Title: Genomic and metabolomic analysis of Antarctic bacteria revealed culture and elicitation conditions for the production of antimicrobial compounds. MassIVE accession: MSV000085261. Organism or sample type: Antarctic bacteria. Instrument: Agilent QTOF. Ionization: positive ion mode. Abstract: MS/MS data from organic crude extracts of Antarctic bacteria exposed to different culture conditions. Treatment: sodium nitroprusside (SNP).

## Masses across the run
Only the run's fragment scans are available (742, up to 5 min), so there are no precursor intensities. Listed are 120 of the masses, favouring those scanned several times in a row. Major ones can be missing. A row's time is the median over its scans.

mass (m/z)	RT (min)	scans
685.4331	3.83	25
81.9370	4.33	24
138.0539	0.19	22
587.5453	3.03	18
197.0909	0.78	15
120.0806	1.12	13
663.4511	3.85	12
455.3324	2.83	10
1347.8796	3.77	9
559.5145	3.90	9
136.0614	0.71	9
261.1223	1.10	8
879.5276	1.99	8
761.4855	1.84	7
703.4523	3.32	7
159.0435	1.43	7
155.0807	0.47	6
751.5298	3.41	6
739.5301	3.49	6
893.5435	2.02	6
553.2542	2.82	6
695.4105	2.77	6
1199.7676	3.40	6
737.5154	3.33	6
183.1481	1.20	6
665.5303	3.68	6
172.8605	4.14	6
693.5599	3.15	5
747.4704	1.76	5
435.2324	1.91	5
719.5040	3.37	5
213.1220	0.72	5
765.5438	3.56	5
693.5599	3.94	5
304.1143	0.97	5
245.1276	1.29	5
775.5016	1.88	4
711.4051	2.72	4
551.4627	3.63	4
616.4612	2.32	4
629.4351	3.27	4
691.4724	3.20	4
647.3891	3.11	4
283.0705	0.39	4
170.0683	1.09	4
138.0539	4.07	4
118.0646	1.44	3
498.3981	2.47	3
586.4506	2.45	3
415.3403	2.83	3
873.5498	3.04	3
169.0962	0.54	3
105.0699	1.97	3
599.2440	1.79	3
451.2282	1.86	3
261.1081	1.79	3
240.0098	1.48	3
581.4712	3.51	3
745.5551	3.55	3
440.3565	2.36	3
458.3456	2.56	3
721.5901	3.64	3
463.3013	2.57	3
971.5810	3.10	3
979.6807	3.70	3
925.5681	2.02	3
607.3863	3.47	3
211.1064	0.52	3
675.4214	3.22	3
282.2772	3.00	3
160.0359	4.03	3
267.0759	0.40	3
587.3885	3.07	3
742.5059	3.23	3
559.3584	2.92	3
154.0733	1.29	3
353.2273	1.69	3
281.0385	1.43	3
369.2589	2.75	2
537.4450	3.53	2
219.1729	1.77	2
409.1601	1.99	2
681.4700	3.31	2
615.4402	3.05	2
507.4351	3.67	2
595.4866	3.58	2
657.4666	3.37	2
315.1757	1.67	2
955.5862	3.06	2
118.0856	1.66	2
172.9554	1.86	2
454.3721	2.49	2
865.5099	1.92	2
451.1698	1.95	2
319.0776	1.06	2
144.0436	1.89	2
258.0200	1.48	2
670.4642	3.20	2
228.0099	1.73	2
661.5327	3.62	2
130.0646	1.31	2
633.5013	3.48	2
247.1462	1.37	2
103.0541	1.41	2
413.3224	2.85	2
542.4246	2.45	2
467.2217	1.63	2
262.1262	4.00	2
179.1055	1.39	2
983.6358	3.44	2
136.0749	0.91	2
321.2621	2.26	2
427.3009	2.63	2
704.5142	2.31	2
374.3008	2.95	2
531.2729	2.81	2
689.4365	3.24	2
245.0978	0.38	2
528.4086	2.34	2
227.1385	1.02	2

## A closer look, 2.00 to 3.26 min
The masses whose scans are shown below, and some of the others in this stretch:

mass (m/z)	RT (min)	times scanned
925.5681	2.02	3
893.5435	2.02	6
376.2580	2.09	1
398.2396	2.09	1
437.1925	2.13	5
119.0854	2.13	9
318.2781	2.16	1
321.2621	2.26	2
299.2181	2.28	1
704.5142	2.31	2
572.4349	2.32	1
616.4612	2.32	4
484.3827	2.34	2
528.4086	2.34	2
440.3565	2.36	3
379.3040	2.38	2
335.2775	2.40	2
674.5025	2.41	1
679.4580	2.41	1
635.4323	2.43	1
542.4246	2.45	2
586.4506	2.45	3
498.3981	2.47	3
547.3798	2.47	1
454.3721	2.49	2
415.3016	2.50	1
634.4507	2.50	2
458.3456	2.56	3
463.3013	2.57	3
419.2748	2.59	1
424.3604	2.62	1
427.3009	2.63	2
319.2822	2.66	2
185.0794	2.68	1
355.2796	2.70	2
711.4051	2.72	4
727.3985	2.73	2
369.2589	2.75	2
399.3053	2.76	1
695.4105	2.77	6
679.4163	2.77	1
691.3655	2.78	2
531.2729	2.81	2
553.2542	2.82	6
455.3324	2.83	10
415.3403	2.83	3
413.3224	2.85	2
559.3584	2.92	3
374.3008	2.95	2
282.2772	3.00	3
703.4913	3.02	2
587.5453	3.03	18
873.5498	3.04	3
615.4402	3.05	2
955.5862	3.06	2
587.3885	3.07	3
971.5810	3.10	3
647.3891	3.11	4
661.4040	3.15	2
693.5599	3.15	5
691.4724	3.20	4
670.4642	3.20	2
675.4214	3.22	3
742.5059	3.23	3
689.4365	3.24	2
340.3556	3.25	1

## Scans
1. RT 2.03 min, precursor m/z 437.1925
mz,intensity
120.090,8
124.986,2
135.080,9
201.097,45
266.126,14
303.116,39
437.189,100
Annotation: Ion formula probably C24H30NaO6+. Another ion of the same compound would help confirm this. Estimated probability 0.79.
Peak assignments:
m/z 135.080 C9H11O+
m/z 437.189 C24H30NaO6+ precursor

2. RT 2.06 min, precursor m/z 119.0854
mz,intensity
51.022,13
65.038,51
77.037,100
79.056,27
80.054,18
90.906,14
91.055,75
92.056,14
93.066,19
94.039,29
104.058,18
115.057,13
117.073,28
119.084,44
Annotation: Ion formula C9H11+; adduct and structure open. Estimated probability 1.00.
Peak assignments:
m/z 51.022 C4H3+ (C5H8 lost)
m/z 65.038 C5H5+ (C4H6 lost)
m/z 77.037 C6H5+ (C3H6 lost)
m/z 91.055 C7H7+ (C2H4 lost)
m/z 119.084 C9H11+ precursor

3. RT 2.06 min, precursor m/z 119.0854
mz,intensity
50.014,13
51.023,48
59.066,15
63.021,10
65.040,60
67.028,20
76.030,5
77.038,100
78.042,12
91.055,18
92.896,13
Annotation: Ion formula C9H11+; adduct and structure open. Estimated probability 1.00.
Peak assignments:
m/z 51.023 C4H3+ (C5H8 lost)
m/z 63.021 C5H3+ (C4H8 lost)
m/z 65.040 C5H5+ (C4H6 lost)
m/z 77.038 C6H5+ (C3H6 lost)
m/z 91.055 C7H7+ (C2H4 lost)

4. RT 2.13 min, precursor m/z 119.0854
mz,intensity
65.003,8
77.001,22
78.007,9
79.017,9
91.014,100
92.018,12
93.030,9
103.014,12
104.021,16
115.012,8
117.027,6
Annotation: Ion formula C9H11+; adduct and structure open. This scan alone may not settle the call. Much of the strong signal is not assigned to this ion.

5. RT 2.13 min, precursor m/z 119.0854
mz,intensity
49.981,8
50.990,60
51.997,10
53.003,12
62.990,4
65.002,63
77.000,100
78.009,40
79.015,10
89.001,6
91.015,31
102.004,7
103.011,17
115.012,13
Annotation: Ion formula C9H11+; adduct and structure open. This scan alone may not settle the call. Much of the strong signal is not assigned to this ion.

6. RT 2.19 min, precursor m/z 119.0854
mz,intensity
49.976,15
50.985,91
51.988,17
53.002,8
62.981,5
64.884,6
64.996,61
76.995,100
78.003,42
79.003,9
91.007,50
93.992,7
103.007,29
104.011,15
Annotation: Ion formula C9H11+; adduct and structure open. This scan alone may not settle the call. Much of the strong signal is not assigned to this ion.

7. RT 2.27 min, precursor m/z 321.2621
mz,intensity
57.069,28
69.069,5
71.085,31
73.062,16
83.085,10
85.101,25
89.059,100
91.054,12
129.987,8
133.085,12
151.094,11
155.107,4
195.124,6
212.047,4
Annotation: Likely formula C17H36O5 ([M+H]+, ion C17H37O5+). Estimated probability 0.95. Likely class: Organooxygen compounds.
Peak assignments:
m/z 57.069 C4H9+
m/z 69.069 C5H9+
m/z 71.085 C5H11+
m/z 83.085 C6H11+
m/z 85.101 C6H13+
m/z 91.054 C7H7+
m/z 155.107 C9H15O2+

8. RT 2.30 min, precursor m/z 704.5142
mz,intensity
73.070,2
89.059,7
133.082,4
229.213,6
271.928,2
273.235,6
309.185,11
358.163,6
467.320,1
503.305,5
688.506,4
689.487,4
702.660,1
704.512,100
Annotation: Ion formula probably C38H75NO8P+. This scan alone may not settle the call.

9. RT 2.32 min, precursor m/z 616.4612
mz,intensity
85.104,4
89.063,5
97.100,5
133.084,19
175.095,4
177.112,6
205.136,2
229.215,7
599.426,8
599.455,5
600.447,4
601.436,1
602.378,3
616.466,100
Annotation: Likely formula C30H62O11 ([M+NH4]+, ion C30H66NO11+). Estimated probability 0.91. Likely class: Organooxygen compounds.
Chance of each structure for C30H62O11 [M+NH4]+:
CCCCCCCCCCOCCOCCOCCOCCOCCOCCOCCOCCOCCOCCO 0.46
other 0.54
Peak assignments:
m/z 97.100 C7H13+
m/z 133.084 C6H13O3+
m/z 175.095 C8H15O4+
m/z 177.112 C8H17O4+
m/z 229.215 C14H29O2+
m/z 616.466 C30H66NO11+ precursor

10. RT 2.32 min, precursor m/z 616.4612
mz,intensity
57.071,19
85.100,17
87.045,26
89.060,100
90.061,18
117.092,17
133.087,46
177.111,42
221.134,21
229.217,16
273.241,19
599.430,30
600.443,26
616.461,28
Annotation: Likely formula C30H62O11 ([M+NH4]+, ion C30H66NO11+). Estimated probability 0.94. Likely class: Organooxygen compounds.
Chance of each structure for C30H62O11 [M+NH4]+:
CCCCCCCCCCOCCOCCOCCOCCOCCOCCOCCOCCOCCOCCO 0.46
other 0.54
Peak assignments:
m/z 57.071 C4H9+
m/z 85.100 C6H13+
m/z 87.045 C4H7O2+
m/z 89.060 C4H9O2+
m/z 117.092 C6H13O2+
m/z 133.087 C6H13O3+
m/z 177.111 C8H17O4+
m/z 229.217 C14H29O2+
m/z 273.241 C16H33O3+
m/z 599.430 C30H63O11+ (NH3 lost)
m/z 616.461 C30H66NO11+ precursor

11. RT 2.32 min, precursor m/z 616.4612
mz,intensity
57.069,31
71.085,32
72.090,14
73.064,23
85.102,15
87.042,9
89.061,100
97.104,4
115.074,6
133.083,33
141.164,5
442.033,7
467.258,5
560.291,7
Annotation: Likely formula C30H62O11 ([M+NH4]+, ion C30H66NO11+). Estimated probability 0.95. Likely class: Organooxygen compounds.
Chance of each structure for C30H62O11 [M+NH4]+:
CCCCCCCCCCOCCOCCOCCOCCOCCOCCOCCOCCOCCOCCO 0.46
other 0.54
Peak assignments:
m/z 57.069 C4H9+
m/z 71.085 C5H11+
m/z 73.064 C4H9O+
m/z 85.102 C6H13+
m/z 89.061 C4H9O2+
m/z 115.074 C6H11O2+
m/z 141.164 C10H21+

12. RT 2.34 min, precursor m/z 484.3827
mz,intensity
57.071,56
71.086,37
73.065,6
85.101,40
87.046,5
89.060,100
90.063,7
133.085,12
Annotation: [M+NH4]+ of C24H50O8; a weak lead is CCCCCCCCCCOCCOCCOCCOCCOCCOCCOCCO or something close to it. Estimated probability 0.68. Likely class: Organooxygen compounds.
Peak assignments:
m/z 57.071 C4H9+
m/z 71.086 C5H11+
m/z 73.065 C4H9O+
m/z 85.101 C6H13+
m/z 89.060 C4H9O2+
m/z 133.085 C6H13O3+

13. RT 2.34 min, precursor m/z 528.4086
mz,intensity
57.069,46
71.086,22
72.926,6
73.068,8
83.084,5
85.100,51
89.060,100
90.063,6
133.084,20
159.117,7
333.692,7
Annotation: [M+NH4]+ of C26H54O9; a weak lead is CCCCCCCCCCOCCOCCOCCOCCOCCOCCOCCOCCO or something close to it. Estimated probability 0.69. Likely class: Organooxygen compounds.
Peak assignments:
m/z 57.069 C4H9+
m/z 71.086 C5H11+
m/z 83.084 C6H11+
m/z 85.100 C6H13+
m/z 89.060 C4H9O2+
m/z 133.084 C6H13O3+
m/z 159.117 C12H15+

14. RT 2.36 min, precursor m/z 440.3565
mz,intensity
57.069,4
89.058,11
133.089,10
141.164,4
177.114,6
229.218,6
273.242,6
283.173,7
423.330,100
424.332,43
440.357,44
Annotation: [M+NH4]+ of C22H46O7; a weak lead is CCCCCCCCCCOCCOCCOCCOCCOCCOCCO or something close to it. Estimated probability 0.60. Likely class: Organooxygen compounds.
Peak assignments:
m/z 57.069 C4H9+
m/z 89.058 C4H9O2+
m/z 141.164 C10H21+
m/z 283.173 C12H27O7+
m/z 423.330 C22H47O7+ (NH3 lost)
m/z 440.357 C22H50NO7+ precursor

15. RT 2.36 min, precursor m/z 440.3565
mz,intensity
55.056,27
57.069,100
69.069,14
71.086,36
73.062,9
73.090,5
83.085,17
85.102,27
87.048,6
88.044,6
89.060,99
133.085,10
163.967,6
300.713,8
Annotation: [M+NH4]+ of C22H46O7; a weak lead is CCCCCCCCCCOCCOCCOCCOCCOCCOCCO or something close to it. Estimated probability 0.52. Likely class: Organooxygen compounds.
Peak assignments:
m/z 55.056 C4H7+
m/z 57.069 C4H9+
m/z 69.069 C5H9+
m/z 71.086 C5H11+
m/z 83.085 C6H11+
m/z 85.102 C6H13+
m/z 89.060 C4H9O2+
m/z 133.085 C6H13O3+

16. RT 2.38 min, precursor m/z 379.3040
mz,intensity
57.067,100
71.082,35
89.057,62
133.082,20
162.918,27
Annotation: Ion formula C20H43O6+; adduct and structure open. This scan alone may not settle the call. Much of the strong signal is not assigned to this ion.

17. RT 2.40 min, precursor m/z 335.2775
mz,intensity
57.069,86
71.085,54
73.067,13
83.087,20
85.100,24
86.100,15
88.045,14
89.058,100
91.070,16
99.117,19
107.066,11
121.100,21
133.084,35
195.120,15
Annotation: [M+H]+ of C18H38O5; a weak lead is 2-[2-[2-(2-decoxyethoxy)ethoxy]ethoxy]ethanol, CCCCCCCCCCOCCOCCOCCOCCO or something close to it. Estimated probability 0.67. Likely class: Organooxygen compounds.
Peak assignments:
m/z 57.069 C4H9+
m/z 71.085 C5H11+
m/z 83.087 C6H11+
m/z 85.100 C6H13+
m/z 99.117 C7H15+
m/z 121.100 C9H13+

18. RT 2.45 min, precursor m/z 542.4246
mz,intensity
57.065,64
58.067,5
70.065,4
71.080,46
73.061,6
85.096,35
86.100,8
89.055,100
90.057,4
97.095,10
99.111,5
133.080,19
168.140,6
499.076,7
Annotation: Ion formula C27H60NO9+; adduct and structure open. This scan alone may not settle the call. Much of the strong signal is not assigned to this ion.

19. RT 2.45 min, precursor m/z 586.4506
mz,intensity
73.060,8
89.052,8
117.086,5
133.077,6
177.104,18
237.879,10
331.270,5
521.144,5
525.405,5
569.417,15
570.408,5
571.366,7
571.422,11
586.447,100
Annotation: Ion formula C29H64NO10+; adduct and structure open. This scan alone may not settle the call.

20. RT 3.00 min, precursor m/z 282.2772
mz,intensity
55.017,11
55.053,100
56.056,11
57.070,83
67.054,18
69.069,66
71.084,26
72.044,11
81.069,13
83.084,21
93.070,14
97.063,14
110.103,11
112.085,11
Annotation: Likely formula C18H35NO ([M+H]+, ion C18H36NO+). Estimated probability 0.90. Likely class: Fatty Acyls.
Peak assignments:
m/z 55.017 C3H3O+
m/z 55.053 C4H7+
m/z 57.070 C4H9+
m/z 67.054 C5H7+
m/z 69.069 C5H9+
m/z 71.084 C5H11+
m/z 72.044 C3H6NO+
m/z 81.069 C6H9+
m/z 83.084 C6H11+
m/z 93.070 C7H9+
m/z 97.063 C6H9O+

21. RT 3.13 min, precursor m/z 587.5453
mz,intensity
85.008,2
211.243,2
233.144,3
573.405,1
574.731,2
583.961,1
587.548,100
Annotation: Ion formula C36H72N2NaO2+; adduct and structure open. Another ion of the same compound would help confirm this.

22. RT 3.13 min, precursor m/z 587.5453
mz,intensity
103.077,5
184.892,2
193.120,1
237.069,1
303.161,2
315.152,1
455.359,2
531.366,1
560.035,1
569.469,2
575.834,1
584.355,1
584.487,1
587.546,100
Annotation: Ion formula C36H72N2NaO2+; adduct and structure open. Another ion of the same compound would help confirm this.

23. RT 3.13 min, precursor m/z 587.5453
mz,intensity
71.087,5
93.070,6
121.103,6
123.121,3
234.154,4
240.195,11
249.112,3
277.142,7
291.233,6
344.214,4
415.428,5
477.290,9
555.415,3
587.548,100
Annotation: Ion formula C36H72N2NaO2+; adduct and structure open. Another ion of the same compound would help confirm this.

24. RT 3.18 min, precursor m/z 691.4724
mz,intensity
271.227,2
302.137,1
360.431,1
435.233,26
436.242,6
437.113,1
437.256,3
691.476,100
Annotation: Candidate ion formulas, none certain: C40H67O9+ 0.11.

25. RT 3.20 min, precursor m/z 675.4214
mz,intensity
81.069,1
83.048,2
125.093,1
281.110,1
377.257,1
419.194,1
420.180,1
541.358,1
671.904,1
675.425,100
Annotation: Likely formula C40H60O7 ([M+Na]+, ion C40H60NaO7+). This scan alone may not settle the call. Estimated probability 0.71.
Peak assignments:
m/z 81.069 C6H9+
m/z 83.048 C5H7O+
m/z 125.093 C6H14NaO+
m/z 541.358 C35H50NaO3+
m/z 675.425 C40H60NaO7+ precursor

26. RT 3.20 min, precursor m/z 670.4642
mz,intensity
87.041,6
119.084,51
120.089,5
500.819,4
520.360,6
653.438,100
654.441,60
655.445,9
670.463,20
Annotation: Comes out with scan 25, and together they fit one molecule, C40H60O7, as [M+Na]+ there and [M+NH4]+ here. The ion is then C40H64NO7+.
Peak assignments:
m/z 119.084 C9H11+
m/z 520.360 C30H50NO6+
m/z 653.438 C40H61O7+ (NH3 lost)
m/z 654.441 C39H60NO7+ (CH4 lost)
m/z 670.463 C40H64NO7+ precursor

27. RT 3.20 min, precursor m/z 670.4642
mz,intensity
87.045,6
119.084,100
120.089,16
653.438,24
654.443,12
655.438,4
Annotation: Elutes with scan 25, and the two masses fit one molecule, C40H60O7, as [M+Na]+ there and [M+NH4]+ here. That would make the ion C40H64NO7+.
Peak assignments:
m/z 87.045 C4H7O2+
m/z 119.084 C9H11+
m/z 653.438 C40H61O7+ (NH3 lost)

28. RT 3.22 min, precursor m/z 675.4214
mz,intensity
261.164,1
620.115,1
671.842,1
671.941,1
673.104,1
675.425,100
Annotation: Ion formula probably C40H60NaO7+. This scan alone may not settle the call.

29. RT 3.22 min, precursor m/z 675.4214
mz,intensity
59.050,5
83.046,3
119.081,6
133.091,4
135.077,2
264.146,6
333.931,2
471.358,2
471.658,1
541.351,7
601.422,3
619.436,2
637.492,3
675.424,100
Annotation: Likely formula C40H60O7 ([M+Na]+, ion C40H60NaO7+). This scan alone may not settle the call. Estimated probability 0.71.
Peak assignments:
m/z 59.050 C3H7O+
m/z 83.046 C3H8NaO+
m/z 135.077 C7H12NaO+
m/z 675.424 C40H60NaO7+ precursor

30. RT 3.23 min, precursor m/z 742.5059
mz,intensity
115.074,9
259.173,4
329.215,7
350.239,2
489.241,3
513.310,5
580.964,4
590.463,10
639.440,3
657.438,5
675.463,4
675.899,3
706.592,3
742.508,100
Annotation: Ion formula probably C40H72NO11+. This scan alone may not settle the call. Estimated probability 0.85.
Peak assignments:
m/z 115.074 C6H11O2+
m/z 590.463 C32H64NO8+
m/z 639.440 C36H63O9+
m/z 657.438 C39H61O8+
m/z 675.463 C36H67O11+ (C4H5N lost)
m/z 742.508 C40H72NO11+ precursor

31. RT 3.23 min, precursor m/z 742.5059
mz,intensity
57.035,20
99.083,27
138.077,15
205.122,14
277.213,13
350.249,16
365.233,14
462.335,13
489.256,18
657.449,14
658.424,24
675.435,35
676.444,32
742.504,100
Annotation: Ion formula probably C40H72NO11+. This scan alone may not settle the call. Estimated probability 0.86.
Peak assignments:
m/z 57.035 C3H5O+
m/z 205.122 C13H17O2+
m/z 277.213 C18H29O2+
m/z 350.249 C24H32NO+
m/z 657.449 C36H65O10+ (C4H7NO lost)
m/z 658.424 C38H60NO8+
m/z 676.444 C38H62NO9+
m/z 742.504 C40H72NO11+ precursor

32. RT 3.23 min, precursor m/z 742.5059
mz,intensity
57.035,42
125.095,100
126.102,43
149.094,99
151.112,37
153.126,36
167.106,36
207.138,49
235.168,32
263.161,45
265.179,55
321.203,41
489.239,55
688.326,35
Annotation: Ion formula probably C40H72NO11+. Estimated probability 0.68.
Peak assignments:
m/z 125.095 C8H13O+
m/z 151.112 C10H15O+
m/z 153.126 C10H17O+
m/z 167.106 C10H15O2+
m/z 207.138 C13H19O2+
m/z 235.168 C15H23O2+
m/z 263.161 C16H23O3+
m/z 265.179 C16H25O3+
m/z 321.203 C19H29O4+

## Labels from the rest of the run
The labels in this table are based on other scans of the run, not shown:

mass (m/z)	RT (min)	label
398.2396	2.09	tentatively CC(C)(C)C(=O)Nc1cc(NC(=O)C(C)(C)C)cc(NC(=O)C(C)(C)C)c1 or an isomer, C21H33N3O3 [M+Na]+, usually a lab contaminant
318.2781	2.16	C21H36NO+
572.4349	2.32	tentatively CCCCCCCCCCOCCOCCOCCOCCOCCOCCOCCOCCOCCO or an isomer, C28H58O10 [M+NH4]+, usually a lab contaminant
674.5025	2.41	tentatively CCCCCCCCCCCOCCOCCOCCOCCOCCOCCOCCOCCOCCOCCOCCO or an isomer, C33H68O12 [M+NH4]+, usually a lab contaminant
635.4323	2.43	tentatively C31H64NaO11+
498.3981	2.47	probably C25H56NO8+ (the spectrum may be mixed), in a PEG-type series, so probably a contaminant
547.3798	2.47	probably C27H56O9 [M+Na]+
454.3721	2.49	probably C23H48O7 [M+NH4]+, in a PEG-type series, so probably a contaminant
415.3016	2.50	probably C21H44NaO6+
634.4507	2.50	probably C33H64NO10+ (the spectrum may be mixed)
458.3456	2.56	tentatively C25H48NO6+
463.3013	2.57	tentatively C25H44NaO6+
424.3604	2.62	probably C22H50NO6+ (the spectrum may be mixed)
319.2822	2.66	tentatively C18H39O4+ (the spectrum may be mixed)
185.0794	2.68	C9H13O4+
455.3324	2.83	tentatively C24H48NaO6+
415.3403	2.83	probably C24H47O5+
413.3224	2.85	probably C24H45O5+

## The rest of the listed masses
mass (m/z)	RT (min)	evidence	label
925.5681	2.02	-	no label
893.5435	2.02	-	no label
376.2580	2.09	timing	probably [M+H]+ of the molecule that gives 398.2396 (C21H33N3O3), usually a lab contaminant
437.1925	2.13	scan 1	tentatively C24H30NaO6+
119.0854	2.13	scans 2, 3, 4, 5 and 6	C9H11+
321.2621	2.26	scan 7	probably C17H36O5 [M+H]+
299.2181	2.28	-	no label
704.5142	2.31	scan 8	tentatively C38H75NO8P+, in a PEG-type series, so probably a contaminant
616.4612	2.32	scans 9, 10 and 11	probably C30H62O11 [M+NH4]+, in a PEG-type series, so probably a contaminant
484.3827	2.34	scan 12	tentatively CCCCCCCCCCOCCOCCOCCOCCOCCOCCOCCO or an isomer, C24H50O8 [M+NH4]+, usually a lab contaminant
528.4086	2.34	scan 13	tentatively CCCCCCCCCCOCCOCCOCCOCCOCCOCCOCCOCCO or an isomer, C26H54O9 [M+NH4]+, usually a lab contaminant
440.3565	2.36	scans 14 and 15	tentatively CCCCCCCCCCOCCOCCOCCOCCOCCOCCO or an isomer, C22H46O7 [M+NH4]+, usually a lab contaminant
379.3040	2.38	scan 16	probably C20H43O6+ (the spectrum may be mixed)
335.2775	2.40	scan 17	tentatively 2-[2-[2-(2-decoxyethoxy)ethoxy]ethoxy]ethanol or an isomer, C18H38O5 [M+H]+, usually a lab contaminant
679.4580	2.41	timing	probably [M+Na]+ of the molecule that gives 674.5025 (C33H68O12), usually a lab contaminant
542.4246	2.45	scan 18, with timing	probably [M+NH4]+ of the molecule that gives 547.3798 (C27H56O9)
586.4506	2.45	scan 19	probably C29H64NO10+, in a PEG-type series, so probably a contaminant
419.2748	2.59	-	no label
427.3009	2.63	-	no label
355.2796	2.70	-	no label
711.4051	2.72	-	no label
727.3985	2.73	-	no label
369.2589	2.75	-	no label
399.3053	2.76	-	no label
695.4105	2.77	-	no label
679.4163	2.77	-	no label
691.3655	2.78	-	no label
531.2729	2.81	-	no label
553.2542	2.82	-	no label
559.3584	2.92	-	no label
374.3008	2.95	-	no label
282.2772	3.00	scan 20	probably C18H35NO [M+H]+
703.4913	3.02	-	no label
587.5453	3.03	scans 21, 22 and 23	probably C36H72N2NaO2+
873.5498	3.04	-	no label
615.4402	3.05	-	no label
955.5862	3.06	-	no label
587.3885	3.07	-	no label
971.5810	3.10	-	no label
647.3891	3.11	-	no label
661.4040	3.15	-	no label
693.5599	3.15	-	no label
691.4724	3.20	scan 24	no label
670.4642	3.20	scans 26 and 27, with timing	probably [M+NH4]+ of the molecule that gives 675.4214 (C40H60O7)
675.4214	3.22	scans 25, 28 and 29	probably C40H60O7 [M+Na]+
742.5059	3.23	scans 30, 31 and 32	tentatively C40H72NO11+
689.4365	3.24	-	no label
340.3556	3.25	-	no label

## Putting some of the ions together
- At 2.09 min, 2 masses probably come from one molecule, tentatively CC(C)(C)C(=O)Nc1cc(NC(=O)C(C)(C)C)cc(NC(=O)C(C)(C)C)c1 or an isomer (C21H33N3O3), usually a lab contaminant: 398.2396 [M+Na]+ and 376.2580 [M+H]+.
- At 2.41 min, 2 masses probably come from one molecule, tentatively CCCCCCCCCCCOCCOCCOCCOCCOCCOCCOCCOCCOCCOCCOCCO or an isomer (C33H68O12), usually a lab contaminant: 674.5025 [M+NH4]+ and 679.4580 [M+Na]+.
- At 2.47 min, 2 masses probably come from one molecule, C27H56O9: 547.3798 [M+Na]+ and 542.4246 [M+NH4]+.
- At 3.22 min, 2 masses probably come from one molecule, C40H60O7: 675.4214 [M+Na]+ and 670.4642 [M+NH4]+.